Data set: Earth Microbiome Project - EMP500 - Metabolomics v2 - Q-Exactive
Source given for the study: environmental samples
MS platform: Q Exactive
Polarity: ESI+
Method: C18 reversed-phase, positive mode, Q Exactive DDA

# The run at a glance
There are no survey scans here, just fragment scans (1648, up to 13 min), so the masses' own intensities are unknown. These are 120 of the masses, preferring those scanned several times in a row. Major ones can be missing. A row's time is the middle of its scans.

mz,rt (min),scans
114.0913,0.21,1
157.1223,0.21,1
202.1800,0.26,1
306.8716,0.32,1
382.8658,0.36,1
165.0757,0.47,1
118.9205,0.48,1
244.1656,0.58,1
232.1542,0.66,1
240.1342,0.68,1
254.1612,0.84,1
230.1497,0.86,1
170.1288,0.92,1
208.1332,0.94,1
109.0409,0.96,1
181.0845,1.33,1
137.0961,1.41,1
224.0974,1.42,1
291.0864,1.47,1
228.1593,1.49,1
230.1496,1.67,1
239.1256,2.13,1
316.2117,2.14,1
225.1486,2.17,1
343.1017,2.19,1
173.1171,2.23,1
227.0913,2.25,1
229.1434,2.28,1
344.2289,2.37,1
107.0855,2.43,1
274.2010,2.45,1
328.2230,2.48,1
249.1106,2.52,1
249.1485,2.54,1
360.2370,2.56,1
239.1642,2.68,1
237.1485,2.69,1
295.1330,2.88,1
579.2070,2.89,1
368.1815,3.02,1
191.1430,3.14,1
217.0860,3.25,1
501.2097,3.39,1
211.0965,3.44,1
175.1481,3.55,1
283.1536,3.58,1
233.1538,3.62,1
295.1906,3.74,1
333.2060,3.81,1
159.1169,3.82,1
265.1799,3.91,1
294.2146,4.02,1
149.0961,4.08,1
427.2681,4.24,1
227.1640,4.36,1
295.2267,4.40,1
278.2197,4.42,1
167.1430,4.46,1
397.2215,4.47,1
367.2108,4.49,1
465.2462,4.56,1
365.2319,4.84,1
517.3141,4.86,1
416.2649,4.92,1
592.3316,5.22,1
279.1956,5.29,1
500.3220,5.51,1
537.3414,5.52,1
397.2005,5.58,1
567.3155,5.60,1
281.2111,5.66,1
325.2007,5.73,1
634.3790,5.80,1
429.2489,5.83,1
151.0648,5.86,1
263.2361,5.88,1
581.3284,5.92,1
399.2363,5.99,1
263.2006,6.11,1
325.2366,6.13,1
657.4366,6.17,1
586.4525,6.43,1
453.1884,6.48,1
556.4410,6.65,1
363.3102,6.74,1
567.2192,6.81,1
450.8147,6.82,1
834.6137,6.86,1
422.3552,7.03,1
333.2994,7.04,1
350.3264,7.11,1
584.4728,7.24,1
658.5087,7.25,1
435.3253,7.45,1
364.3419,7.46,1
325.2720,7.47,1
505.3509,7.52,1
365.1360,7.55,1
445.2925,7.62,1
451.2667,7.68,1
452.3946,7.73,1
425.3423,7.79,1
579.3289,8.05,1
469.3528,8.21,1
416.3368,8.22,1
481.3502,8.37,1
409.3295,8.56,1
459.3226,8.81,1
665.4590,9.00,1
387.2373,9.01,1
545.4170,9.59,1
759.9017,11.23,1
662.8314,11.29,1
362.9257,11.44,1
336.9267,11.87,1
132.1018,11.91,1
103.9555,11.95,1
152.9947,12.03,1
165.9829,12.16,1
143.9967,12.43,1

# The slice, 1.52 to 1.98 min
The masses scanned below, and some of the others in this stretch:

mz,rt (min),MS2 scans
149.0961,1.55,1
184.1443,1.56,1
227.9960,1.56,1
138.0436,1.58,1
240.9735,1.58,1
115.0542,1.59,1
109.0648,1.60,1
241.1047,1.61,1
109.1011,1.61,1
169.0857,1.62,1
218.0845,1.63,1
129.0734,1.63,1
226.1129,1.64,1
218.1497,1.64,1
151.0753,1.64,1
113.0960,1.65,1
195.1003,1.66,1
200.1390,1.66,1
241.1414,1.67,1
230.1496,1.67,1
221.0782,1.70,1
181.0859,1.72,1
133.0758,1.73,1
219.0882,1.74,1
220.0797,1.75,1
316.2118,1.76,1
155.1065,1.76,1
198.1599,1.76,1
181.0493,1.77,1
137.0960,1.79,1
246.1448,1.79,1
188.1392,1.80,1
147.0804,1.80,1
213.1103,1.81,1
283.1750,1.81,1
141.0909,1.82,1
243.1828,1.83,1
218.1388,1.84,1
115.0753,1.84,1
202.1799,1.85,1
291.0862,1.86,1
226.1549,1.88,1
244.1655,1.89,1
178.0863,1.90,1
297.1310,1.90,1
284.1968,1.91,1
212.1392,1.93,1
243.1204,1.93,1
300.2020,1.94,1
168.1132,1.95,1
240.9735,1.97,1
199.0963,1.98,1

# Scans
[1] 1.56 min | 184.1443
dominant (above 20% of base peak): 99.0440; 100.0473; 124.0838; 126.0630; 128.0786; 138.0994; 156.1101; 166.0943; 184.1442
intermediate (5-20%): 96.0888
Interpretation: Ion formula C9H18N3O+; adduct and structure open. A better scan would help confirm this. Much of the strong signal is not assigned to this ion.

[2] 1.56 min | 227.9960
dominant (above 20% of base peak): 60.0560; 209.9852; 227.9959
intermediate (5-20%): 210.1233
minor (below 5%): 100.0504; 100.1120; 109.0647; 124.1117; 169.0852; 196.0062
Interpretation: Precursor loses H2O to 209.9852. Tentative formulas, best first: C8H6NO5S+, score 0.24. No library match.

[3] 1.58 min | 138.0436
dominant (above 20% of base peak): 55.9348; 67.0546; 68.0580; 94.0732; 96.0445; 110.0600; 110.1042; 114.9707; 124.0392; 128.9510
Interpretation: Fragments with one fitting formula: 124.0392 C6H6NO2+, 96.0445 C5H6NO+. No formula scored well. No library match.

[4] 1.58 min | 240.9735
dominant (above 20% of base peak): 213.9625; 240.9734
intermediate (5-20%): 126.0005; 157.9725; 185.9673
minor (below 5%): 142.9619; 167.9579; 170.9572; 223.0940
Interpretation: Reads as inorganic or metal-containing ion.

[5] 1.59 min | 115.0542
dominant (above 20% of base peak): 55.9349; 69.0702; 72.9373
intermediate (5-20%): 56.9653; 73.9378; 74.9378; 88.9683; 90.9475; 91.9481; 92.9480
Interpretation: Reads as inorganic or metal-containing ion.

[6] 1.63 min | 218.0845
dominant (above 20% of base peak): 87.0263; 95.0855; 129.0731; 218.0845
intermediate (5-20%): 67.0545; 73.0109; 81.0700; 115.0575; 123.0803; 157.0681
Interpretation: Ion formula C9H16NO3S+; adduct and structure open.

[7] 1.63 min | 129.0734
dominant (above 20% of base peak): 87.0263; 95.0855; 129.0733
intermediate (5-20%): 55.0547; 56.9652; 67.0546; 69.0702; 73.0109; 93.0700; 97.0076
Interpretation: Ion formula C7H13S+; adduct and structure open.

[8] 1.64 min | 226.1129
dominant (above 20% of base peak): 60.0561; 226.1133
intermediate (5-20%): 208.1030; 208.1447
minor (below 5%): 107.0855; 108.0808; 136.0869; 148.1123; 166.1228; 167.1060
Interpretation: Precursor loses H2O to 208.1030. Fragments with one fitting formula: 166.1228 C10H16NO+, 148.1123 C10H14N+, 136.0869 C7H10N3+. No formula scored well. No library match.

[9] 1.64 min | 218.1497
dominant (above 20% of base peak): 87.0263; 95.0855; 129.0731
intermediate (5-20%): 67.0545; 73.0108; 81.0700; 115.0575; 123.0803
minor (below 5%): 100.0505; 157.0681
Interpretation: Best ion formula, uncertain: C9H20N3O3+.

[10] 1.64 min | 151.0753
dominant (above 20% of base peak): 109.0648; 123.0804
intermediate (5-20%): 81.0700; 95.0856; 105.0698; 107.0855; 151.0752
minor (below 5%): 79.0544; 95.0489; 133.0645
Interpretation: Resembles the [M+H-H2O]+ spectrum of 3-(2-hydroxyphenyl)propanoate (O=C(O)CCc1ccccc1O, m/z 149.0597); the precursor differs by +H2. 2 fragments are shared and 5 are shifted. That gives C9H11O2+. Most simply two more hydrogens (a reduced form), position undetermined. The scaffold is a hypothesis.

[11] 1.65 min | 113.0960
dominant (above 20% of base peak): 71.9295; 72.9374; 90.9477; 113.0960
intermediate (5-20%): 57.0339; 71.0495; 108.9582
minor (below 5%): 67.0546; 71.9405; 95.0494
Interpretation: Precursor loses C4H8 to 57.0339. Best ion formula, uncertain: C7H13O+. Much of the strong signal is not assigned to this ion.

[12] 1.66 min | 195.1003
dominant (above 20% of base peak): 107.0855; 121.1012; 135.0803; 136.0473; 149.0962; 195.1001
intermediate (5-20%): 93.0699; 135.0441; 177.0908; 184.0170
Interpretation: Precursor loses H2O to 177.0908, C2H4O2 to 135.0803. Fragments with one fitting formula: 149.0962 C10H13O+, 135.0803 C9H11O+, 107.0855 C8H11+, 93.0699 C7H9+. No formula scored well. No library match.

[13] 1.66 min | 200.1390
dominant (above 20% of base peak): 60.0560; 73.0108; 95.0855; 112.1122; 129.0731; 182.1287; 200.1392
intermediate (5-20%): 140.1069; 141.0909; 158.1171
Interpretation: Precursor loses H2O to 182.1287. Best ion formula, uncertain: C9H18N3O2+.

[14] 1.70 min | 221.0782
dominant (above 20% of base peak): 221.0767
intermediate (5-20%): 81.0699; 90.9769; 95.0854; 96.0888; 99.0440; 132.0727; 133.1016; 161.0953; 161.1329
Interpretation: Fragments with one fitting formula: 99.0440 C5H7O2+, 95.0854 C7H11+, 81.0699 C6H9+. No formula scored well. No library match.

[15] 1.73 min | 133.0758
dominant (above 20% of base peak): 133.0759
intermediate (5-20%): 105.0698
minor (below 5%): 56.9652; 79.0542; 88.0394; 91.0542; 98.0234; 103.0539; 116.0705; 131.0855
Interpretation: Ion formula C8H9N2+; adduct and structure open.

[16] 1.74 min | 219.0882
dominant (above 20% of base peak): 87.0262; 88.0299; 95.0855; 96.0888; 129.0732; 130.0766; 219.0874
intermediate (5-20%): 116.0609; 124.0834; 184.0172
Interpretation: Ion formula C9H16NO3S+; adduct and structure open. What was isolated is the M+1 isotope of that ion.

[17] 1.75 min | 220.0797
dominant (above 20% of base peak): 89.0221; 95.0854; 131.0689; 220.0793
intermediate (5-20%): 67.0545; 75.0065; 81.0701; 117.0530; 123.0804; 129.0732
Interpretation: Fragments with one fitting formula: 95.0854 C7H11+, 81.0701 C6H9+, 67.0545 C5H7+. No formula scored well. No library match.

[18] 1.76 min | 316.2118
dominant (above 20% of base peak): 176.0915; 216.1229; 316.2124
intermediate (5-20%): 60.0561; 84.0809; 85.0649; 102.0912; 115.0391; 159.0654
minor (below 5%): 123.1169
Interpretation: Tentatively COC(=O)CCC(=O)OCCN1C(C)(C)CC(O)CC1(C)C (C16H29NO5, [M+H]+).
Candidates for C16H29NO5 [M+H]+, with the chance of each: COC(=O)CCC(=O)OCCN1C(C)(C)CC(O)CC1(C)C 64%; C=C(CC(=O)OC)OOCCN1C(C)(C)CC(O)CC1(C)C 6%; COC(=O)CCC(=O)OCCN1C(C)(C)CCC(O)C1(C)C 3%; not listed 27%

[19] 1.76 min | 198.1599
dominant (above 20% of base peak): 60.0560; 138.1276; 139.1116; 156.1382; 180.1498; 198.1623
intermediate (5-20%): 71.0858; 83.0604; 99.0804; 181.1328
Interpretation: Ion formula C10H20N3O+; adduct and structure open.

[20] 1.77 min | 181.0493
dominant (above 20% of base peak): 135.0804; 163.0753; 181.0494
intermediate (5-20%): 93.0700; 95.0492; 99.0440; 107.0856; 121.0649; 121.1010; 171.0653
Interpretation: Precursor loses C3H2O3 to 95.0492. Ion formula C9H9O4+; adduct and structure open.

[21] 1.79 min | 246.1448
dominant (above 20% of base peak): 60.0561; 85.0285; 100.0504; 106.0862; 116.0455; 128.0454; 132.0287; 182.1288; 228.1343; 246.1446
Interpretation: Precursor loses H2O to 228.1343, CH2O2 + H2O to 182.1288. C10H20N3O4+; most likely C10H19N3O4 as [M+H]+. No structure assigned.

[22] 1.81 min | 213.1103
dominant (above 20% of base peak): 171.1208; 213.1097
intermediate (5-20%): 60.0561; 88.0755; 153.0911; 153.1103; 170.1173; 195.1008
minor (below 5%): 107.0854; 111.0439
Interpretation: Precursor loses H2O to 195.1008. Fragments with one fitting formula: 153.0911 C9H13O2+, 111.0439 C6H7O2+, 107.0854 C8H11+, 88.0755 C4H10NO+. No formula scored well. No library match.

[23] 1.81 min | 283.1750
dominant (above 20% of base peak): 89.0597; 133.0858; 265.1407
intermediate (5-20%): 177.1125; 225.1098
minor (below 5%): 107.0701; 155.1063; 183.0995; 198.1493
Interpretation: [M+H]+ of C12H26O7, probably Hexaethylene glycol, OCCOCCOCCOCCOCCOCCO. Class: Organooxygen compounds.
Candidates for C12H26O7 [M+H]+, with the chance of each: Hexaethylene glycol, OCCOCCOCCOCCOCCOCCO 85%; not listed 15%

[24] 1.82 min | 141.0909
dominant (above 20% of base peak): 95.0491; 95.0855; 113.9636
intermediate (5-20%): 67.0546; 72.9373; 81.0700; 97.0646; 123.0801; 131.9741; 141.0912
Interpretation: Precursor loses H2O to 123.0801, CH2O2 to 95.0855, C2H6O to 95.0491, C2H4O2 to 81.0700. C8H13O2+; most likely C8H12O2 as [M+H]+. No structure assigned.

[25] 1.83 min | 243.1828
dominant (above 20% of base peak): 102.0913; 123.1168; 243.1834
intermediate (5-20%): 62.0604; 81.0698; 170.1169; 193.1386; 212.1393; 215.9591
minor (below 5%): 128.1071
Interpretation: Fragments with one fitting formula: 123.1168 C9H15+, 102.0913 C5H12NO+, 81.0698 C6H9+, 62.0604 C2H8NO+. No formula scored well. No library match.

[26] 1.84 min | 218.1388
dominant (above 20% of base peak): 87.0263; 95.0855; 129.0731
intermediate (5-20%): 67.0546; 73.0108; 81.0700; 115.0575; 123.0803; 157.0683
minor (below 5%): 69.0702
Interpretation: Best ion formula, uncertain: C10H20NO4+.

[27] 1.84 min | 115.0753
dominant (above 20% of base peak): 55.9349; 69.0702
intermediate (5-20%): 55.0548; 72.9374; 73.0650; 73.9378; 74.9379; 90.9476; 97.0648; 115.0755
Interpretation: C6H11O2+; most likely C6H10O2 as [M+H]+. No structure assigned. Class: Lactones.
Candidates for C6H10O2 [M+H]+, with the chance of each: Caprolactone, O=C1CCCCCO1 26%; not listed 74%

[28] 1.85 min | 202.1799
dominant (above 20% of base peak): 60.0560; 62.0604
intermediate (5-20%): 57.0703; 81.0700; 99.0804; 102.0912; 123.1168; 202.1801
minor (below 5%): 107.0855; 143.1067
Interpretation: Tentatively 4-Hydroxy-1-(2-hydroxyethyl)-2,2,6,6-tetramethylpiperidine, CC1(C)CC(O)CC(C)(C)N1CCO or a related isomer (C11H23NO2, [M+H]+).
Candidates for C11H23NO2 [M+H]+, with the chance of each: 4-Hydroxy-1-(2-hydroxyethyl)-2,2,6,6-tetramethylpiperidine, CC1(C)CC(O)CC(C)(C)N1CCO 44%; not listed 56%

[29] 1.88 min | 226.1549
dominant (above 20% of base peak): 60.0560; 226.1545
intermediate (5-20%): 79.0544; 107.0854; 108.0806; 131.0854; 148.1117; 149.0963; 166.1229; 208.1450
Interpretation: C11H20N3O2+; most likely C11H19N3O2 as [M+H]+. No structure assigned.

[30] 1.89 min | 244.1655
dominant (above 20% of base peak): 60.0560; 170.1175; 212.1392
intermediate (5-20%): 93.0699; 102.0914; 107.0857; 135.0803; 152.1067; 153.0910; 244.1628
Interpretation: Precursor loses CH4O to 212.1392. Best ion formula, uncertain: C11H22N3O3+.

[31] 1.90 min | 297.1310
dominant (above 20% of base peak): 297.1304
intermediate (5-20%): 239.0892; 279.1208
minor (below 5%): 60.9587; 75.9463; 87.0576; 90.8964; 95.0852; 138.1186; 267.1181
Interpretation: Precursor loses H2O to 279.1208. Best ion formula, uncertain: C13H22NaO6+.
Candidates for C13H22O6 [M+Na]+, with the chance of each: COC1C(C2COC(C)(C)O2)OC2OC(C)(C)OC21 11%; CC(=O)OCC1OC(C)(C)OC1C1COC(C)(C)O1 3%; not listed 86%

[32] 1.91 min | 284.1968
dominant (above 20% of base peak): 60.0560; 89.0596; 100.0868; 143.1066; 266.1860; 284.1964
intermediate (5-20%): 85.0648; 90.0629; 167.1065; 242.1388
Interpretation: Best ion formula, uncertain: C14H26N3O3+.

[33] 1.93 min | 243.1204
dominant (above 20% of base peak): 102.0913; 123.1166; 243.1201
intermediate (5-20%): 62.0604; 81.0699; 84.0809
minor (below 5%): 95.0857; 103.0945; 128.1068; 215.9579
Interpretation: Fragments with one fitting formula: 102.0913 C5H12NO+, 84.0809 C5H10N+, 81.0699 C6H9+, 62.0604 C2H8NO+. No formula scored well. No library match.

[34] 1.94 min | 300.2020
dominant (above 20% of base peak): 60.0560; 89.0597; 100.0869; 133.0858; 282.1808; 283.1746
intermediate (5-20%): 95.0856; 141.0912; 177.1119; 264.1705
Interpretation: Precursor loses NH3 to 283.1746. Fragments with one fitting formula: 100.0869 C4H10N3+, 95.0856 C7H11+, 89.0597 C4H9O2+. Tentative formulas, best first: C13H26N5O3+, score 0.22. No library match.

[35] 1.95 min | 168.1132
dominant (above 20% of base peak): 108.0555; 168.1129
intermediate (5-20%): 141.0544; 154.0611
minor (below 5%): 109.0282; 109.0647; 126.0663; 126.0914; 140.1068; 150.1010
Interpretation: Precursor loses C3H6 to 126.0663. Best ion formula, uncertain: C8H14N3O+. Another ion of the same compound would help confirm this.

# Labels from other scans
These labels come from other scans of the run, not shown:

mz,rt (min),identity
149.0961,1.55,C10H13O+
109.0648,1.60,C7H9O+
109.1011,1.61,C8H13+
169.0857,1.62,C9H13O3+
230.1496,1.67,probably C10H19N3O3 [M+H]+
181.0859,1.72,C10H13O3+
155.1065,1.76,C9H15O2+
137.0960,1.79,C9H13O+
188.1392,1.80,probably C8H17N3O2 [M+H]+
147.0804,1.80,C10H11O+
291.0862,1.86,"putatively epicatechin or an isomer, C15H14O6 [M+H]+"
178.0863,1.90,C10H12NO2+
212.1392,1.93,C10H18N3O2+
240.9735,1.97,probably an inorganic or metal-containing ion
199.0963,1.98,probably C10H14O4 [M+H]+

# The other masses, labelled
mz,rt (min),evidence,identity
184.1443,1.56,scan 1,probably C9H18N3O+ (the spectrum may be mixed)
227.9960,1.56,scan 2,unknown
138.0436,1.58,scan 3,unknown
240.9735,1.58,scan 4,probably an inorganic or metal-containing ion
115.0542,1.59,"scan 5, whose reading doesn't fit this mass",unknown
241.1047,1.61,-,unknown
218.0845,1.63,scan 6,C9H16NO3S+
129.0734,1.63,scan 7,C7H13S+
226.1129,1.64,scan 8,unknown
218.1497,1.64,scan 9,tentatively C9H20N3O3+
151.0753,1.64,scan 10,C9H11O2+
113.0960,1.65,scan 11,tentatively C7H13O+ (the spectrum may be mixed)
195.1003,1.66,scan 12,unknown
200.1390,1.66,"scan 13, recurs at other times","tentatively C9H18N3O2+ (perhaps background, or a peak's tail)"
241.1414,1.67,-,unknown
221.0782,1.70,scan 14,unknown
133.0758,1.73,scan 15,probably C8H9N2+
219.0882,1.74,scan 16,perhaps an isotope peak of C9H16NO3S+
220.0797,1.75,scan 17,unknown
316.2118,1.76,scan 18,"tentatively COC(=O)CCC(=O)OCCN1C(C)(C)CC(O)CC1(C)C, C16H29NO5 [M+H]+, usually a lab contaminant"
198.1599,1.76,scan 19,C10H20N3O+
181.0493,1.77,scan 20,probably C9H9O4+
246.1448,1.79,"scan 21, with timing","probably C10H19N3O4 [M+H]+, though it may just be [M+2Na-H]+ of the molecule that gives 202.1799 (C11H23NO2), usually a lab contaminant"
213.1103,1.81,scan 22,unknown
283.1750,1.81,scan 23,"likely Hexaethylene glycol, C12H26O7 [M+H]+, usually a lab contaminant"
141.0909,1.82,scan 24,probably C8H12O2 [M+H]+
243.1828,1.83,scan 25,unknown
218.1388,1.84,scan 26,tentatively C10H20NO4+
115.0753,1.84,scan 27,probably C6H10O2 [M+H]+
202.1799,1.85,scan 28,"tentatively 4-Hydroxy-1-(2-hydroxyethyl)-2,2,6,6-tetramethylpiperidine or an isomer, C11H23NO2 [M+H]+, usually a lab contaminant"
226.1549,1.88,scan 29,probably C11H19N3O2 [M+H]+
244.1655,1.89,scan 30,tentatively C11H22N3O3+
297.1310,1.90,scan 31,tentatively C13H22NaO6+
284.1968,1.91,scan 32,tentatively C14H26N3O3+
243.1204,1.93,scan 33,unknown
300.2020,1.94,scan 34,unknown
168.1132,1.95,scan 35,tentatively C8H14N3O+